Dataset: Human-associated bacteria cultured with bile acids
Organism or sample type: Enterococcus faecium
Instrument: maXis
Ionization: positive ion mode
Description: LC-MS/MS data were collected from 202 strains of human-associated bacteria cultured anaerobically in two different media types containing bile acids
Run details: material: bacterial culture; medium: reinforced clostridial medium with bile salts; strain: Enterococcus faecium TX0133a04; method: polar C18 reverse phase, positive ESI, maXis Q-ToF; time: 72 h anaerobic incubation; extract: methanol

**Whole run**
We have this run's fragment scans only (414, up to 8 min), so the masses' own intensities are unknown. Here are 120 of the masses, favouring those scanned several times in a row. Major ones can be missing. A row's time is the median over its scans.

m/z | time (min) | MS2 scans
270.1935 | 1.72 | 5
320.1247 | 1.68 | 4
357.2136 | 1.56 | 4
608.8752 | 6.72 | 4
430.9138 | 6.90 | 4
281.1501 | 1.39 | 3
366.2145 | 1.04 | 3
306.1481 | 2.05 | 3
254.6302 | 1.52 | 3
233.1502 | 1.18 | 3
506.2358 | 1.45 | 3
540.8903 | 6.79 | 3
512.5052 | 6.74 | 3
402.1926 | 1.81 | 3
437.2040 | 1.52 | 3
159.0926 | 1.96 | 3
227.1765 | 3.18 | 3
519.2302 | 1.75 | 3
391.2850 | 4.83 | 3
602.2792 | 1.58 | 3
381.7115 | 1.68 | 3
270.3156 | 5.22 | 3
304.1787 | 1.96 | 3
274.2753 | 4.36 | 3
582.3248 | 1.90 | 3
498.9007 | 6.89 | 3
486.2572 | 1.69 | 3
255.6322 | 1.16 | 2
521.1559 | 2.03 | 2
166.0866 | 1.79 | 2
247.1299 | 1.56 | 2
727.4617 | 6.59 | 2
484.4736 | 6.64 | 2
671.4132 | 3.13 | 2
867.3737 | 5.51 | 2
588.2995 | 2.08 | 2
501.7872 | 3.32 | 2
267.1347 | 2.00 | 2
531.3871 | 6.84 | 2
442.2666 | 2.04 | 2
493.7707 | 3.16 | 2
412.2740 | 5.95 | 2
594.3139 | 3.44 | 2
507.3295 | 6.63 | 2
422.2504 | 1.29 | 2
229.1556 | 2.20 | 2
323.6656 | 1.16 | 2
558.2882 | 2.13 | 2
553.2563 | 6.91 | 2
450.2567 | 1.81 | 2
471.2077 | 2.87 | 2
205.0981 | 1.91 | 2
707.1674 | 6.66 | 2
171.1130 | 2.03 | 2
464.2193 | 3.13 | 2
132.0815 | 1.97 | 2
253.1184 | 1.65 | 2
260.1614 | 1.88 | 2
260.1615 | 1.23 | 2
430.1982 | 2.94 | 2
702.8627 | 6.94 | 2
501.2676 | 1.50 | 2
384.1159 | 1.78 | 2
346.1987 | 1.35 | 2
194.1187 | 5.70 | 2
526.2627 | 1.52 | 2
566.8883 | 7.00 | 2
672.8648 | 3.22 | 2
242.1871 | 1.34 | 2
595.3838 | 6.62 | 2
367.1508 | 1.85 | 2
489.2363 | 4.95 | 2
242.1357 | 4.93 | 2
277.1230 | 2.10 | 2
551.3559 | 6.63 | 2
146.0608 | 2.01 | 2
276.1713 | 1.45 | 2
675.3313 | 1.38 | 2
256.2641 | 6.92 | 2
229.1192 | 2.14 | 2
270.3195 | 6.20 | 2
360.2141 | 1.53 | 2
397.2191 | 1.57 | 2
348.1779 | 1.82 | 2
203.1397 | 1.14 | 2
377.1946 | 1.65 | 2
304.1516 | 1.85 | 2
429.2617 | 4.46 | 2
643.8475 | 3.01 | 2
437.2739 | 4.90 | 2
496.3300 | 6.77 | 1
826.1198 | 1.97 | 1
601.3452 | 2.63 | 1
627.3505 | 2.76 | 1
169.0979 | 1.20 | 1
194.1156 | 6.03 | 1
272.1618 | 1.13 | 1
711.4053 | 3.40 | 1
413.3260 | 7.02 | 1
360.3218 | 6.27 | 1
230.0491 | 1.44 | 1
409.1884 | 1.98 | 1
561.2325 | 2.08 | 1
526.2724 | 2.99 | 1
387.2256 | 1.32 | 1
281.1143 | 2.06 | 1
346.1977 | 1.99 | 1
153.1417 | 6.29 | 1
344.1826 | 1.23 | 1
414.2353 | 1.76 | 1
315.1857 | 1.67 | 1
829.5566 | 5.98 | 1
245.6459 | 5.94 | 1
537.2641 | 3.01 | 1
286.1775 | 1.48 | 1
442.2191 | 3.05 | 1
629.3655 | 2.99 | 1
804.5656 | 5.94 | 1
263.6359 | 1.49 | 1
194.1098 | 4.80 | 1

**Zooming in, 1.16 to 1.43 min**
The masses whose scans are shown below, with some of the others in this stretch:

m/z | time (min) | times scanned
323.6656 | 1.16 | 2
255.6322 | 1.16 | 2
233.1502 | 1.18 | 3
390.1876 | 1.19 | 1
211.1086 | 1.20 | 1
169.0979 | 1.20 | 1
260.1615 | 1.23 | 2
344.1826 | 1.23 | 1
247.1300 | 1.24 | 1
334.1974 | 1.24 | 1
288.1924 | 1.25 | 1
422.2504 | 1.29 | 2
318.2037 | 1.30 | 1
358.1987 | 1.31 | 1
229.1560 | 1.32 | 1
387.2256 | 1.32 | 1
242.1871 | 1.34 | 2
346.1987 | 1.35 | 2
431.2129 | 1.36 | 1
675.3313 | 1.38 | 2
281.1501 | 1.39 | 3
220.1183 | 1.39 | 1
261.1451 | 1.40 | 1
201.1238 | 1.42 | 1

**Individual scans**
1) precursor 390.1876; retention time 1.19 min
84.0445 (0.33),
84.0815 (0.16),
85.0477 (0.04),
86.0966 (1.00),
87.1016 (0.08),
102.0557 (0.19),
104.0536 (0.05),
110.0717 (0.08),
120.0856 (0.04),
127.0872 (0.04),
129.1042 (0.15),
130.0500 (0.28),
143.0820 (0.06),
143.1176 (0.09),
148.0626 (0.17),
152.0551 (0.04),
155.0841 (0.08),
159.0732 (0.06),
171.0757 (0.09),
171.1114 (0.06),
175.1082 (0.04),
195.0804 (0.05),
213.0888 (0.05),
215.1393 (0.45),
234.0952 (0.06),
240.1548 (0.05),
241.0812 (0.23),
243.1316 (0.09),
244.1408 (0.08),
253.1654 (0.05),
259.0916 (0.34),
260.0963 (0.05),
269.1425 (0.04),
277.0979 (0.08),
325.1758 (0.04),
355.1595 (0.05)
Tentatively Leu-Glu-Glu, CC(C)CC(N)C(=O)NC(CCC(=O)O)C(=O)NC(CCC(=O)O)C(=O)O or a related isomer (C16H27N3O8, [M+H]+). Class: Polypeptides.
Structure candidates for C16H27N3O8 [M+H]+, most likely first:
- 40% Leu-Glu-Glu, CC(C)CC(N)C(=O)NC(CCC(=O)O)C(=O)NC(CCC(=O)O)C(=O)O
- 6% Ile-Glu-Glu, CCC(C)C(N)C(=O)NC(CCC(=O)O)C(=O)NC(CCC(=O)O)C(=O)O
- 54% something else
Fragment ions:
- 84.0445: C4H6NO+
- 84.0815: C5H10N+
- 86.0966: C5H12N+
- 102.0557: C4H8NO2+
- 110.0717: C5H8N3+
- 127.0872: C6H11N2O+
- 130.0500: C5H8NO3+
- 143.0820: C6H11N2O2+
- 143.1176: C7H15N2O+
- 148.0626: C8H8N2O+•
- 152.0551: C4H10NO5+
- 171.0757: C7H11N2O3+
- 175.1082: C7H15N2O3+
- 195.0804: C14H11O+
- 215.1393: C10H19N2O3+
- 240.1548: C8H22N3O5+
- 241.0812: C10H13N2O5+
- 253.1654: C11H25O6+
- 259.0916: C10H15N2O6+

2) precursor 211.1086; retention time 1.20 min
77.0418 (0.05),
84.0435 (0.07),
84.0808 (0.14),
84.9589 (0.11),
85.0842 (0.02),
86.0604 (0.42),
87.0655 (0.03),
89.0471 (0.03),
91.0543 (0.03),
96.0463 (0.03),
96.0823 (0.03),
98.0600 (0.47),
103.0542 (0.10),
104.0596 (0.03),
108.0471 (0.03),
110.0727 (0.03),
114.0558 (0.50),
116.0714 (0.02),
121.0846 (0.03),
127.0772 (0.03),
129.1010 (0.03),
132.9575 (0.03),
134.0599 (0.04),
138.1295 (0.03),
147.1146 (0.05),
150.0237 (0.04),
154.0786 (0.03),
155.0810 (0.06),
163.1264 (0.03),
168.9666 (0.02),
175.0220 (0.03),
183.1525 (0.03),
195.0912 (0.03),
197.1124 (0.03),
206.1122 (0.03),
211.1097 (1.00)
Tentative formulas, best first: C10H15N2O3+ 0.18. Fragments with one fitting formula: 114.0558 C5H8NO2+, 103.0542 C8H7+, 91.0543 C7H7+, 86.0604 C4H8NO+, 84.0808 C5H10N+, 84.0435 C4H6NO+. Possible markers: 84.0808 (lysine or pipecolate immonium).

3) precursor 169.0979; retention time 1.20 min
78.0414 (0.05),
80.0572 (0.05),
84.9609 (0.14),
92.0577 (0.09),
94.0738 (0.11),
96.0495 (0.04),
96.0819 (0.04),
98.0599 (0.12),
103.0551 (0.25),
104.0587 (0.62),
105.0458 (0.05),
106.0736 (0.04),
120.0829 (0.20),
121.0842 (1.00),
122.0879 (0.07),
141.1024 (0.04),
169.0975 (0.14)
Ion formula probably C8H13N2O2+. Much of the strong signal is not assigned to this ion.

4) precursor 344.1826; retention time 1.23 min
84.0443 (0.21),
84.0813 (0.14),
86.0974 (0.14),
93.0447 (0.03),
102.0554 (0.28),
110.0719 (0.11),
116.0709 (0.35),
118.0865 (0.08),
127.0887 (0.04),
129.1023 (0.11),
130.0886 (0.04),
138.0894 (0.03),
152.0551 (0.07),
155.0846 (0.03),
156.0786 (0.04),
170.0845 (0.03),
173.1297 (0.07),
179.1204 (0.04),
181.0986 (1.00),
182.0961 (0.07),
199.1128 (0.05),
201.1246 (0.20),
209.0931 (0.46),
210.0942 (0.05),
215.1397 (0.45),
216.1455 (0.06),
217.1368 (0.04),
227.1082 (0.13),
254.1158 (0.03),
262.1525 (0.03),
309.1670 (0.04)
Composition C15H26N3O6+; not identified further.
Fragment ions:
- 84.0443: C4H6NO+
- 84.0813: C5H10N+
- 86.0974: C5H12N+
- 102.0554: C4H8NO2+
- 110.0719: C5H8N3+
- 116.0709: C5H10NO2+
- 118.0865: C5H12NO2+
- 129.1023: C6H13N2O+
- 152.0551: C4H10NO5+
- 182.0961: C13H12N+
- 199.1128: C14H15O+
- 201.1246: C9H17N2O3+
- 209.0931: C10H13N2O3+
- 215.1397: C10H19N2O3+

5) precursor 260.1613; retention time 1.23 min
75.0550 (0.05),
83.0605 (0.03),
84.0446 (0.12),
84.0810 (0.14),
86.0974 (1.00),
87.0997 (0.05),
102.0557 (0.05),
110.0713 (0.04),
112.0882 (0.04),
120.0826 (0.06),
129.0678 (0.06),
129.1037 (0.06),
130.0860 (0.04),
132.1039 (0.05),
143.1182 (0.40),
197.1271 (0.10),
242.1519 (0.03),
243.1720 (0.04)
Ion C11H22N3O4+, likely [M+H]+ of C11H21N3O4; structure open. A better scan would help confirm this.
Structure candidates for C11H21N3O4 [M+H]+, most likely first:
- 28% Gly-Ile-Ala, CCC(C)C(NC(=O)CN)C(=O)NC(C)C(=O)O
- 4% Ala-Gly-Ile, CCC(C)C(NC(=O)CNC(=O)C(C)N)C(=O)O
- 68% something else
Fragment ions:
- 75.0550: C2H7N2O+
- 84.0446: C4H6NO+
- 84.0810: C5H10N+
- 86.0974: C5H12N+
- 102.0557: C4H8NO2+
- 143.1182: C7H15N2O+

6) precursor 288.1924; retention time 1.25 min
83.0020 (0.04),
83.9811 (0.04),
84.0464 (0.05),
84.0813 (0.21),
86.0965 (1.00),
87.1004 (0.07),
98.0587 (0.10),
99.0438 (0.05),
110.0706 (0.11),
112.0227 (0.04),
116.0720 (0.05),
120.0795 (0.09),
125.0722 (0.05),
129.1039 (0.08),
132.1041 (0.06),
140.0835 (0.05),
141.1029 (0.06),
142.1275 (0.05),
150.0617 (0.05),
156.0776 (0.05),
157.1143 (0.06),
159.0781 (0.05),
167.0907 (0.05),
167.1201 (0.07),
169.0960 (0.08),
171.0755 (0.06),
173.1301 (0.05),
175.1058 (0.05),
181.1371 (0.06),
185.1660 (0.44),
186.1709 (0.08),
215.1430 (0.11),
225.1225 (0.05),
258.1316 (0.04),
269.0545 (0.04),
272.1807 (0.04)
Ion C13H26N3O4+, likely [M+H]+ of C13H25N3O4; structure open.
Structure candidates for C13H25N3O4 [M+H]+, most likely first:
- 15% Ile-Val-Gly, CCC(C)C(N)C(=O)NC(C(=O)NCC(=O)O)C(C)C
- 9% Val-Ile-Gly, CCC(C)C(NC(=O)C(N)C(C)C)C(=O)NCC(=O)O
- 3% Leu-Gly-Val, CC(C)CC(N)C(=O)NCC(=O)NC(C(=O)O)C(C)C
- 73% something else
Fragment ions:
- 84.0813: C5H10N+
- 86.0965: C5H12N+
- 99.0438: C5H7O2+
- 110.0706: C5H8N3+
- 141.1029: C7H13N2O+
- 156.0776: C6H10N3O2+
- 171.0755: C7H11N2O3+
- 225.1225: C11H17N2O3+

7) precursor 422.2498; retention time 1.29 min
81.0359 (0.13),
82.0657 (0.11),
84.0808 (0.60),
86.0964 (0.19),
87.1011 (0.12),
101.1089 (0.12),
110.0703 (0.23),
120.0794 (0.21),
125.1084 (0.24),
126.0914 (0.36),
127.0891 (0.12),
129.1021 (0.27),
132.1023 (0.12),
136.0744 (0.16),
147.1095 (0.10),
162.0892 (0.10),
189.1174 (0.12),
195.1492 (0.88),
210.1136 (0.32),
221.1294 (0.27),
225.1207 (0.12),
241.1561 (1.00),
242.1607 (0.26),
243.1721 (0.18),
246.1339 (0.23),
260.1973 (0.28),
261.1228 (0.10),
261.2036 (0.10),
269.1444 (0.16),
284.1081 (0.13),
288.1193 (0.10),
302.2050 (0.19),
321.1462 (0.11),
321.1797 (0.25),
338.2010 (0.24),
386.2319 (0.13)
Ion C18H36N3O8+, likely [M+H]+ of C18H35N3O8; structure open. Class: Carboxylic acids and derivatives.
Fragment ions:
- 82.0657: C5H8N+
- 84.0808: C5H10N+
- 86.0964: C5H12N+
- 110.0703: C5H8N3+
- 126.0914: C7H12NO+
- 129.1021: C6H13N2O+
- 132.1023: C6H14NO2+
- 195.1492: C11H19N2O+
- 210.1136: C11H16NO3+
- 221.1294: C12H17N2O2+
- 241.1561: C12H21N2O3+
- 243.1721: C15H21N3+•
- 246.1339: C11H20NO5+
- 260.1973: C12H26N3O3+
- 284.1081: C8H18N3O8+
- 288.1193: C13H20O7+•
- 321.1797: C17H25N2O4+

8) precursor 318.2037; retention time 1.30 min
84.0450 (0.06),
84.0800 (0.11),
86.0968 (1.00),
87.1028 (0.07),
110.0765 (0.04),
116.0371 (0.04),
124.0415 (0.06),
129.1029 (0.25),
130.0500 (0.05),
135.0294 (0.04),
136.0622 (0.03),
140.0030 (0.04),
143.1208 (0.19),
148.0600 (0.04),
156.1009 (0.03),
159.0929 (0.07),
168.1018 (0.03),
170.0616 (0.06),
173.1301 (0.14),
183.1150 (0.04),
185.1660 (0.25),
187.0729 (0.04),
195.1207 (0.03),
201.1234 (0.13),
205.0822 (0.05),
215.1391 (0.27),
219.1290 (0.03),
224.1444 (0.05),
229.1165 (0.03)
Ion C14H28N3O5+, likely [M+H]+ of C14H27N3O5; structure open.
Structure candidates for C14H27N3O5 [M+H]+, most likely first:
- 7% Val-Leu-Ser, CC(C)CC(NC(=O)C(N)C(C)C)C(=O)NC(CO)C(=O)O
- 4% Leu-Ser-Val, CC(C)CC(N)C(=O)NC(CO)C(=O)NC(C(=O)O)C(C)C
- 4% Ser-Leu-Val, CC(C)CC(NC(=O)C(N)CO)C(=O)NC(C(=O)O)C(C)C
- 3% Val-Ile-Ser, CCC(C)C(NC(=O)C(N)C(C)C)C(=O)NC(CO)C(=O)O
- 82% something else
Fragment ions:
- 84.0450: C4H6NO+
- 84.0800: C5H10N+
- 86.0968: C5H12N+
- 129.1029: C6H13N2O+
- 130.0500: C5H8NO3+
- 135.0294: C4H7O5+
- 148.0600: C5H10NO4+
- 201.1234: C9H17N2O3+
- 205.0822: C7H13N2O5+
- 215.1391: C10H19N2O3+

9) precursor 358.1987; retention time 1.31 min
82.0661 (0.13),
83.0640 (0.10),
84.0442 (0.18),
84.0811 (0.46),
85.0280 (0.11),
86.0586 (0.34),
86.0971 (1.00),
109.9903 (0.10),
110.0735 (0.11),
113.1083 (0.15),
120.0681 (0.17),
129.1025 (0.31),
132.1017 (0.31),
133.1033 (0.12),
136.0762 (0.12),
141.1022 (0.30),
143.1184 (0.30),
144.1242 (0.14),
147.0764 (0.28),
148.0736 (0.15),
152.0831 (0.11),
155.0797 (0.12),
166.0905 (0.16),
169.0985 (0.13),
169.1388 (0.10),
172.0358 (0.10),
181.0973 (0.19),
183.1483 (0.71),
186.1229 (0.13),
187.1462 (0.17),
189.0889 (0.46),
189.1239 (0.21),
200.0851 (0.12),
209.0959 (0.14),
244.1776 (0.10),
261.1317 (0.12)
Ion formula probably C16H28N3O6+. A better scan would help confirm this.
Fragment ions:
- 84.0442: C4H6NO+
- 84.0811: C5H10N+
- 85.0280: C4H5O2+
- 86.0971: C5H12N+
- 113.1083: C6H13N2+
- 120.0681: C7H8N2+•
- 129.1025: C6H13N2O+
- 132.1017: C6H14NO2+
- 136.0762: C8H10NO+
- 141.1022: C7H13N2O+
- 143.1184: C7H15N2O+
- 147.0764: C5H11N2O3+
- 152.0831: C9H12O2+•
- 172.0358: C5H6N3O4+
- 181.0973: C9H13N2O2+
- 183.1483: C10H19N2O+
- 186.1229: C8H16N3O2+
- 189.0889: C10H11N3O+•
- 189.1239: C8H17N2O3+
- 209.0959: C15H13O+

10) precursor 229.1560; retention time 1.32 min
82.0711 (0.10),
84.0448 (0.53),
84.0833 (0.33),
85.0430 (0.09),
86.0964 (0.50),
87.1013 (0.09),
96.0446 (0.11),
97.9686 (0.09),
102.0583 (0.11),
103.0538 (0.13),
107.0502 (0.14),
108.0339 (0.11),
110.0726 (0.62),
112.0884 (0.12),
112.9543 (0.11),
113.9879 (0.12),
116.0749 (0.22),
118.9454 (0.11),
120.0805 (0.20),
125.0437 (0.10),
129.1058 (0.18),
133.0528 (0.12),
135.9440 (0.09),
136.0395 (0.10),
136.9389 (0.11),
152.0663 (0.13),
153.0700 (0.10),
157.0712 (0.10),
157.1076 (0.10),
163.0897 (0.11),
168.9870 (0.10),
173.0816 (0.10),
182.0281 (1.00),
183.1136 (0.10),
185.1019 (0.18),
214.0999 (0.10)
Composition C11H21N2O3+; not identified further. A better scan would help confirm this. Much of the strong signal is not assigned to this ion.

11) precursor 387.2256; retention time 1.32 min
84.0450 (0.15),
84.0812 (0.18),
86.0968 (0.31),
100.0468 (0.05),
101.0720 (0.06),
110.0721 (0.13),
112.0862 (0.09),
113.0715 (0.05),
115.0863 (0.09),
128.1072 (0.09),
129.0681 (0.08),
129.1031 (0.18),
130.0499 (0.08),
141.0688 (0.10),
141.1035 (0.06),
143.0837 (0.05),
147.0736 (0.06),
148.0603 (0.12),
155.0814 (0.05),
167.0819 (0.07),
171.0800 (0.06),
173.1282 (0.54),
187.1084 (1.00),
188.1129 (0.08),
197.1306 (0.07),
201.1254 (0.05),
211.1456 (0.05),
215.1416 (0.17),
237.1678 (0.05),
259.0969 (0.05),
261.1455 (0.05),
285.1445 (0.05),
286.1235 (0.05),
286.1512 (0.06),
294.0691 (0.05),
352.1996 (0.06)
Ion formula probably C17H31N4O6+.
Fragment ions:
- 84.0450: C4H6NO+
- 84.0812: C5H10N+
- 86.0968: C5H12N+
- 110.0721: C5H8N3+
- 112.0862: C5H10N3+
- 113.0715: C5H9N2O+
- 115.0863: C5H11N2O+
- 128.1072: C7H14NO+
- 129.1031: C6H13N2O+
- 130.0499: C5H8NO3+
- 148.0603: C5H10NO4+
- 155.0814: C7H11N2O2+
- 167.0819: C8H11N2O2+
- 171.0800: C12H11O+
- 173.1282: C8H17N2O2+
- 187.1084: C8H15N2O3+
- 261.1455: C11H21N2O5+
- 285.1445: C13H21N2O5+

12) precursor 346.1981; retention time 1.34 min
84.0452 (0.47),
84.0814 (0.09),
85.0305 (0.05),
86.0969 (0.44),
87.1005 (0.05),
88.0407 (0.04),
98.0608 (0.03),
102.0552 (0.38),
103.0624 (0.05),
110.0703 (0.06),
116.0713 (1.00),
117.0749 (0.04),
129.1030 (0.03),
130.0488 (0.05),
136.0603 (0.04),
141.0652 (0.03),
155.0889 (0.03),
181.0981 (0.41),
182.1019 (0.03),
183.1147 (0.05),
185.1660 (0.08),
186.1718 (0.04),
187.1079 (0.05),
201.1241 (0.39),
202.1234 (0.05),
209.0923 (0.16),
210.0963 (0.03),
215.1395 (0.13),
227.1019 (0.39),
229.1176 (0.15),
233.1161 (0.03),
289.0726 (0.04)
Ion C15H28N3O6+, likely [M+H]+ of C15H27N3O6; structure open.
Fragment ions:
- 84.0452: C4H6NO+
- 84.0814: C5H10N+
- 86.0969: C5H12N+
- 102.0552: C4H8NO2+
- 110.0703: C5H8N3+
- 116.0713: C5H10NO2+
- 181.0981: C9H13N2O2+
- 187.1079: C8H15N2O3+
- 201.1241: C9H17N2O3+
- 202.1234: C13H16NO+
- 215.1395: C10H19N2O3+
- 227.1019: C10H15N2O4+
- 229.1176: C10H17N2O4+

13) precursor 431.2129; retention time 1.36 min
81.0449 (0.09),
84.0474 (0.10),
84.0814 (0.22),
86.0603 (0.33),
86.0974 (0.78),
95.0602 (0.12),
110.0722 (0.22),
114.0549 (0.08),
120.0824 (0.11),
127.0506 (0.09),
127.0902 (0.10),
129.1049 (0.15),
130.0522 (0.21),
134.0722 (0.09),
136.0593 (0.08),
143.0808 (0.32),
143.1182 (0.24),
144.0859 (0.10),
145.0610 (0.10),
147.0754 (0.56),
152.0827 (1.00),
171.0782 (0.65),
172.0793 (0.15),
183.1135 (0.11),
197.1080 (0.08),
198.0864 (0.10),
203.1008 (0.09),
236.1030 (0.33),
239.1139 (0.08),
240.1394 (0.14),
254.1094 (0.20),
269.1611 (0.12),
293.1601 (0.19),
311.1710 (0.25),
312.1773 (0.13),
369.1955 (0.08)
Losses from the precursor: C6H10O5 to 269.1611. Fragments with one fitting formula: 147.0754 C5H11N2O3+, 143.1182 C7H15N2O+, 143.0808 C6H11N2O2+, 114.0549 C5H8NO2+, 95.0602 C5H7N2+, 86.0603 C4H8NO+, 84.0814 C5H10N+, 81.0449 C4H5N2+. Possible markers: 84.0814 (lysine or pipecolate immonium).

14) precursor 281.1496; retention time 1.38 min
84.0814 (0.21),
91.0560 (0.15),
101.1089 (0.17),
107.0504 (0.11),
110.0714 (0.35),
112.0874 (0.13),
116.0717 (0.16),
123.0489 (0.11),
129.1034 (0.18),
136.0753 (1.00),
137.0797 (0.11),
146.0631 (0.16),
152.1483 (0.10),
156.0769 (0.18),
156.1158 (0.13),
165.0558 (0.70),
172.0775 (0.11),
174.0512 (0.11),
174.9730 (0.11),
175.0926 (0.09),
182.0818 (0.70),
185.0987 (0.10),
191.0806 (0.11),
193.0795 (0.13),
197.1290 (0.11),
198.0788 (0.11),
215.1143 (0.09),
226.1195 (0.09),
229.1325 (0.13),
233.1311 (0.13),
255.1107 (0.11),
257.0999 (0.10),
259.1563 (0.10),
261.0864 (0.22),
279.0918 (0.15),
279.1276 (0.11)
Ion formula probably C14H21N2O4+.

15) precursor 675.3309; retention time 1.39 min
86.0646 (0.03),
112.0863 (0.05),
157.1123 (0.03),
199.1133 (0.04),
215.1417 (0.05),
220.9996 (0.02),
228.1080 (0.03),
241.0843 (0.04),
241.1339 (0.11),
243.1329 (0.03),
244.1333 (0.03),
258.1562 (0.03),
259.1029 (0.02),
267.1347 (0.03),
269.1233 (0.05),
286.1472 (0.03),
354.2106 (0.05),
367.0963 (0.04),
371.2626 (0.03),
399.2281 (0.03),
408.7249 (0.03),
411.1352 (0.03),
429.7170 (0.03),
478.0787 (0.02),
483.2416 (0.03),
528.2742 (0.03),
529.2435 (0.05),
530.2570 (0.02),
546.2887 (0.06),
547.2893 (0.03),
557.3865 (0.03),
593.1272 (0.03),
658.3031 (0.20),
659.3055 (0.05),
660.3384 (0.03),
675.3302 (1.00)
Ion C27H47N8O12+, likely [M+H]+ of C27H46N8O12; structure open. A better scan would help confirm this.
Structure candidates for C27H46N8O12 [M+H]+, most likely first:
- 13% CC(C)CC(NC(=O)C(CCC(=O)O)NC(=O)C(N)CCCN=C(N)N)C(=O)NC(CCC(=O)O)C(=O)NC(CCC(=O)O)C(=O)O
- 4% CCC(C)C(NC(=O)C(CCC(=O)O)NC(=O)C(N)CCCNC(=N)N)C(=O)NC(CCC(=O)O)C(=O)NC(CCC(=O)O)C(=O)O (in silico)
- 83% something else
Fragment ions:
- 112.0863: C5H10N3+
- 241.1339: C15H17N2O+
- 243.1329: C11H19N2O4+
- 244.1333: C15H18NO2+
- 258.1562: C10H20N5O3+
- 371.2626: C13H35N6O6+
- 399.2281: C23H31N2O4+
- 528.2742: C21H42N3O12+
- 546.2887: C22H40N7O9+
- 658.3031: C27H44N7O12+
- 675.3302: precursor

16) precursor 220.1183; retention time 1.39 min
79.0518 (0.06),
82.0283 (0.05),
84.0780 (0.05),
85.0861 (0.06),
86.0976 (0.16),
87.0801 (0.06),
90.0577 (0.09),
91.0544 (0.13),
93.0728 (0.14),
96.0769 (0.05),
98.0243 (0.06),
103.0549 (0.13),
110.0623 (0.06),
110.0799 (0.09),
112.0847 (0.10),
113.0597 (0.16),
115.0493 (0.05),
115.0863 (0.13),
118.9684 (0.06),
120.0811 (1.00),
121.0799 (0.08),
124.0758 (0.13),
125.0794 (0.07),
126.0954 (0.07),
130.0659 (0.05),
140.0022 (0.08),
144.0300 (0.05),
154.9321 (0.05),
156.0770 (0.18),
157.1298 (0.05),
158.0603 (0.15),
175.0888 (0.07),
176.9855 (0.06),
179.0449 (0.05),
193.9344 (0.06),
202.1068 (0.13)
Ion formula probably C9H18NO5+.
Structure candidates for C9H17NO5 [M+H]+, most likely first:
- 7% pantothenic acid, CC(C)(CO)C(O)C(=O)NCCC(=O)O
- 4% 2-amino-3-(3,4,5-trihydroxycyclohexyl)propanoic acid, NC(CC1CC(O)C(O)C(O)C1)C(=O)O
- 89% something else
Fragment ions:
- 82.0283: C4H4NO+
- 87.0801: C5H11O+
- 91.0544: C7H7+
- 98.0243: C4H4NO2+
- 103.0549: C8H7+
- 113.0597: C6H9O2+
- 120.0811: C8H10N+
- 124.0758: C7H10NO+
- 130.0659: C9H8N+
- 202.1068: C9H16NO4+

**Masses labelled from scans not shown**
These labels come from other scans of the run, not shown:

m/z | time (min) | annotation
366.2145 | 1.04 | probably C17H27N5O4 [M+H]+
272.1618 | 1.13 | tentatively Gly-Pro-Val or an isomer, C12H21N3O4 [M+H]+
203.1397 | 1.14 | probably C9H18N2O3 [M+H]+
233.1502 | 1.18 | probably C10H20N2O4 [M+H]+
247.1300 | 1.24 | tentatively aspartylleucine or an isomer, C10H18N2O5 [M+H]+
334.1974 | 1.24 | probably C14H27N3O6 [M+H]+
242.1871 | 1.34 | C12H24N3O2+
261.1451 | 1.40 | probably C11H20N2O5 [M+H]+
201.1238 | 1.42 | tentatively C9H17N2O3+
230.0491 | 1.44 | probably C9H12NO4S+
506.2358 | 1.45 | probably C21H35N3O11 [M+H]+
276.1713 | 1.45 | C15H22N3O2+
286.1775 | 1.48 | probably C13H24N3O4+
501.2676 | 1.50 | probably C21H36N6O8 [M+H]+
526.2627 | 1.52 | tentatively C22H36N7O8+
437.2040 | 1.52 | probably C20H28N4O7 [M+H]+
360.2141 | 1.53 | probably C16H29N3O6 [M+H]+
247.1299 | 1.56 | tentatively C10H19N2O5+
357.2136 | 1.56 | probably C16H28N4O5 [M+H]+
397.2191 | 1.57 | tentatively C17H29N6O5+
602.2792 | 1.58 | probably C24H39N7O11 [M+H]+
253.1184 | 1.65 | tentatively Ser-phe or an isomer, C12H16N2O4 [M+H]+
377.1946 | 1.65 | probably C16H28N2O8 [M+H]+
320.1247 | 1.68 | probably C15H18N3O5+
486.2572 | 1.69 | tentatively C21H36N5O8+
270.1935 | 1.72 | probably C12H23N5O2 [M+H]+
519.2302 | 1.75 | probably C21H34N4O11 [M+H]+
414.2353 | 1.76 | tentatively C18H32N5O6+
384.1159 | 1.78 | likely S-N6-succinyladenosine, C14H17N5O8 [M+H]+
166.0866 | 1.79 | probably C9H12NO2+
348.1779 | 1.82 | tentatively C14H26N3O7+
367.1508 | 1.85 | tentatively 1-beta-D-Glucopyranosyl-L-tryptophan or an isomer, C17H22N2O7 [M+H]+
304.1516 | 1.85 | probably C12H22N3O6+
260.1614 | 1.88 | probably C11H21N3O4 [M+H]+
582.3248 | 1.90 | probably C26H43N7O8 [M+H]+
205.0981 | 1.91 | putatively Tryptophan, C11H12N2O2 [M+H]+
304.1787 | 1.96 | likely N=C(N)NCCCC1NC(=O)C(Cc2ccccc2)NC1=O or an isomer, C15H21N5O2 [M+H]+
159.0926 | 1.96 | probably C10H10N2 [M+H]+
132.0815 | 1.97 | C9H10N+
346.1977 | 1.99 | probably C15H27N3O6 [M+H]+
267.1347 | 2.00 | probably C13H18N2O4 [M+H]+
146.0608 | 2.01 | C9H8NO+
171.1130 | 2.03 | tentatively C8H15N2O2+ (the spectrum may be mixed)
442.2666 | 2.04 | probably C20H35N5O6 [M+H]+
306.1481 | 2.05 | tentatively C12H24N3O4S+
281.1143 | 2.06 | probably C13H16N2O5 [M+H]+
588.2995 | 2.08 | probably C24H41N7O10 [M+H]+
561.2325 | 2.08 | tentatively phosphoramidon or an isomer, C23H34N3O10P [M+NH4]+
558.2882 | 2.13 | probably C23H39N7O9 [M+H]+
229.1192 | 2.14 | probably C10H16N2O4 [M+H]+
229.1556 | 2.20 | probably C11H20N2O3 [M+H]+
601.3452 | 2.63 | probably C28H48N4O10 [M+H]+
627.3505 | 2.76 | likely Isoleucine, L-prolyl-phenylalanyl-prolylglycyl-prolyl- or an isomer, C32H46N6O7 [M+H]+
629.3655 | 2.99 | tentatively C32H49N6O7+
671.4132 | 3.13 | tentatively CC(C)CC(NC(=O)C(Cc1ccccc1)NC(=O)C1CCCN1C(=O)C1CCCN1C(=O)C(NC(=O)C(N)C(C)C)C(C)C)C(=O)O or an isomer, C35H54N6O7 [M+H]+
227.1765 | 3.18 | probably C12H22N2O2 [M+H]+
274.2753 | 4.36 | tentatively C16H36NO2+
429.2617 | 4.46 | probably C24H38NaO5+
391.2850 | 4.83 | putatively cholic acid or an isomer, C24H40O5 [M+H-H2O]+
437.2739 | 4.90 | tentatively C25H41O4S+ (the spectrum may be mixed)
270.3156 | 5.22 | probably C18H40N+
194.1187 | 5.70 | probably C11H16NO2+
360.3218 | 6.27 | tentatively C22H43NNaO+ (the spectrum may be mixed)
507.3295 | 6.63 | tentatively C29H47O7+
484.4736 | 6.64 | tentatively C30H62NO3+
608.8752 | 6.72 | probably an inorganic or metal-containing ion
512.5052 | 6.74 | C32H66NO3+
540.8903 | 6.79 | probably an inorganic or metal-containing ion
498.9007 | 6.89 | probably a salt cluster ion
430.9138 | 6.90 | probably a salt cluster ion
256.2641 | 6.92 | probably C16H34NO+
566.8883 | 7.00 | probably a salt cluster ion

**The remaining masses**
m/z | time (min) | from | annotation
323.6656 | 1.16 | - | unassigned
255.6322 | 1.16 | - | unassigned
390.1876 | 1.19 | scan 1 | tentatively Leu-Glu-Glu or an isomer, C16H27N3O8 [M+H]+
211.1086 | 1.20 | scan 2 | unassigned
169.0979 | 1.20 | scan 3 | tentatively C8H13N2O2+ (the spectrum may be mixed)
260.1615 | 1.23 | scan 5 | probably C11H21N3O4 [M+H]+
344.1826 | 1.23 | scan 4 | C15H26N3O6+
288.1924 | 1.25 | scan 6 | probably C13H25N3O4 [M+H]+
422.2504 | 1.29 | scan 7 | probably C18H35N3O8 [M+H]+
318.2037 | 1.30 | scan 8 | probably C14H27N3O5 [M+H]+
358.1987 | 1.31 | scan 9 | tentatively C16H28N3O6+
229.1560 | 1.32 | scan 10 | probably C11H21N2O3+ (the spectrum may be mixed)
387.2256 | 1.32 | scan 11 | tentatively C17H31N4O6+
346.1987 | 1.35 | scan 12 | probably C15H27N3O6 [M+H]+
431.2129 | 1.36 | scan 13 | unassigned
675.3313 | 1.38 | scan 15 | probably C27H46N8O12 [M+H]+
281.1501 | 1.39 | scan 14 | tentatively C14H21N2O4+
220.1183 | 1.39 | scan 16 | tentatively C9H18NO5+
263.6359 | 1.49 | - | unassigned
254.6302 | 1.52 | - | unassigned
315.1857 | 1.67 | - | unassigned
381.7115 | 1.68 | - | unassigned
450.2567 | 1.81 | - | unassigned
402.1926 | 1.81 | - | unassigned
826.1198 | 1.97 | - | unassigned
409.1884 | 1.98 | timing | probably [2M+H]+ of the molecule that gives 205.0981 (putatively Tryptophan)
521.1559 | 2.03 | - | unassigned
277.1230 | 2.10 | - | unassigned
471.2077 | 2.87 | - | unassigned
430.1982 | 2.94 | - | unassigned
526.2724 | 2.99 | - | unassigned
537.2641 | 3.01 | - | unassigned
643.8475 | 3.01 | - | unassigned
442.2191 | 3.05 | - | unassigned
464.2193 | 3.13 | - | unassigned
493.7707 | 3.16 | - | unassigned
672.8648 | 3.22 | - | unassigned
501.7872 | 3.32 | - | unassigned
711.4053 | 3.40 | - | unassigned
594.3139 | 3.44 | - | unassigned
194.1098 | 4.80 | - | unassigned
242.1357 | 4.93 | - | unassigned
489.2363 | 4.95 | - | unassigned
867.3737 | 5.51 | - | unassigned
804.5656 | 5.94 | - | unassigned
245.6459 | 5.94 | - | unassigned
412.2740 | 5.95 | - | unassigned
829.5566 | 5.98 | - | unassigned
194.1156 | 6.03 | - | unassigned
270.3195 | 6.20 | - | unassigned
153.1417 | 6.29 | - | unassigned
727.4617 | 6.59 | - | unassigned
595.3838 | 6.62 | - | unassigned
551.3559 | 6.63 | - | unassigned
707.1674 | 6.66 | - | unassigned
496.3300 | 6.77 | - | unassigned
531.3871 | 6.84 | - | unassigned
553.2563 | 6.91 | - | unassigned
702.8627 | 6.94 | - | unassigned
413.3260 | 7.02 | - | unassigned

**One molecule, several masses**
- At 1.91 min, 2 masses probably come from one molecule, putatively Tryptophan (C11H12N2O2): 205.0981 [M+H]+ and 409.1884 [2M+H]+.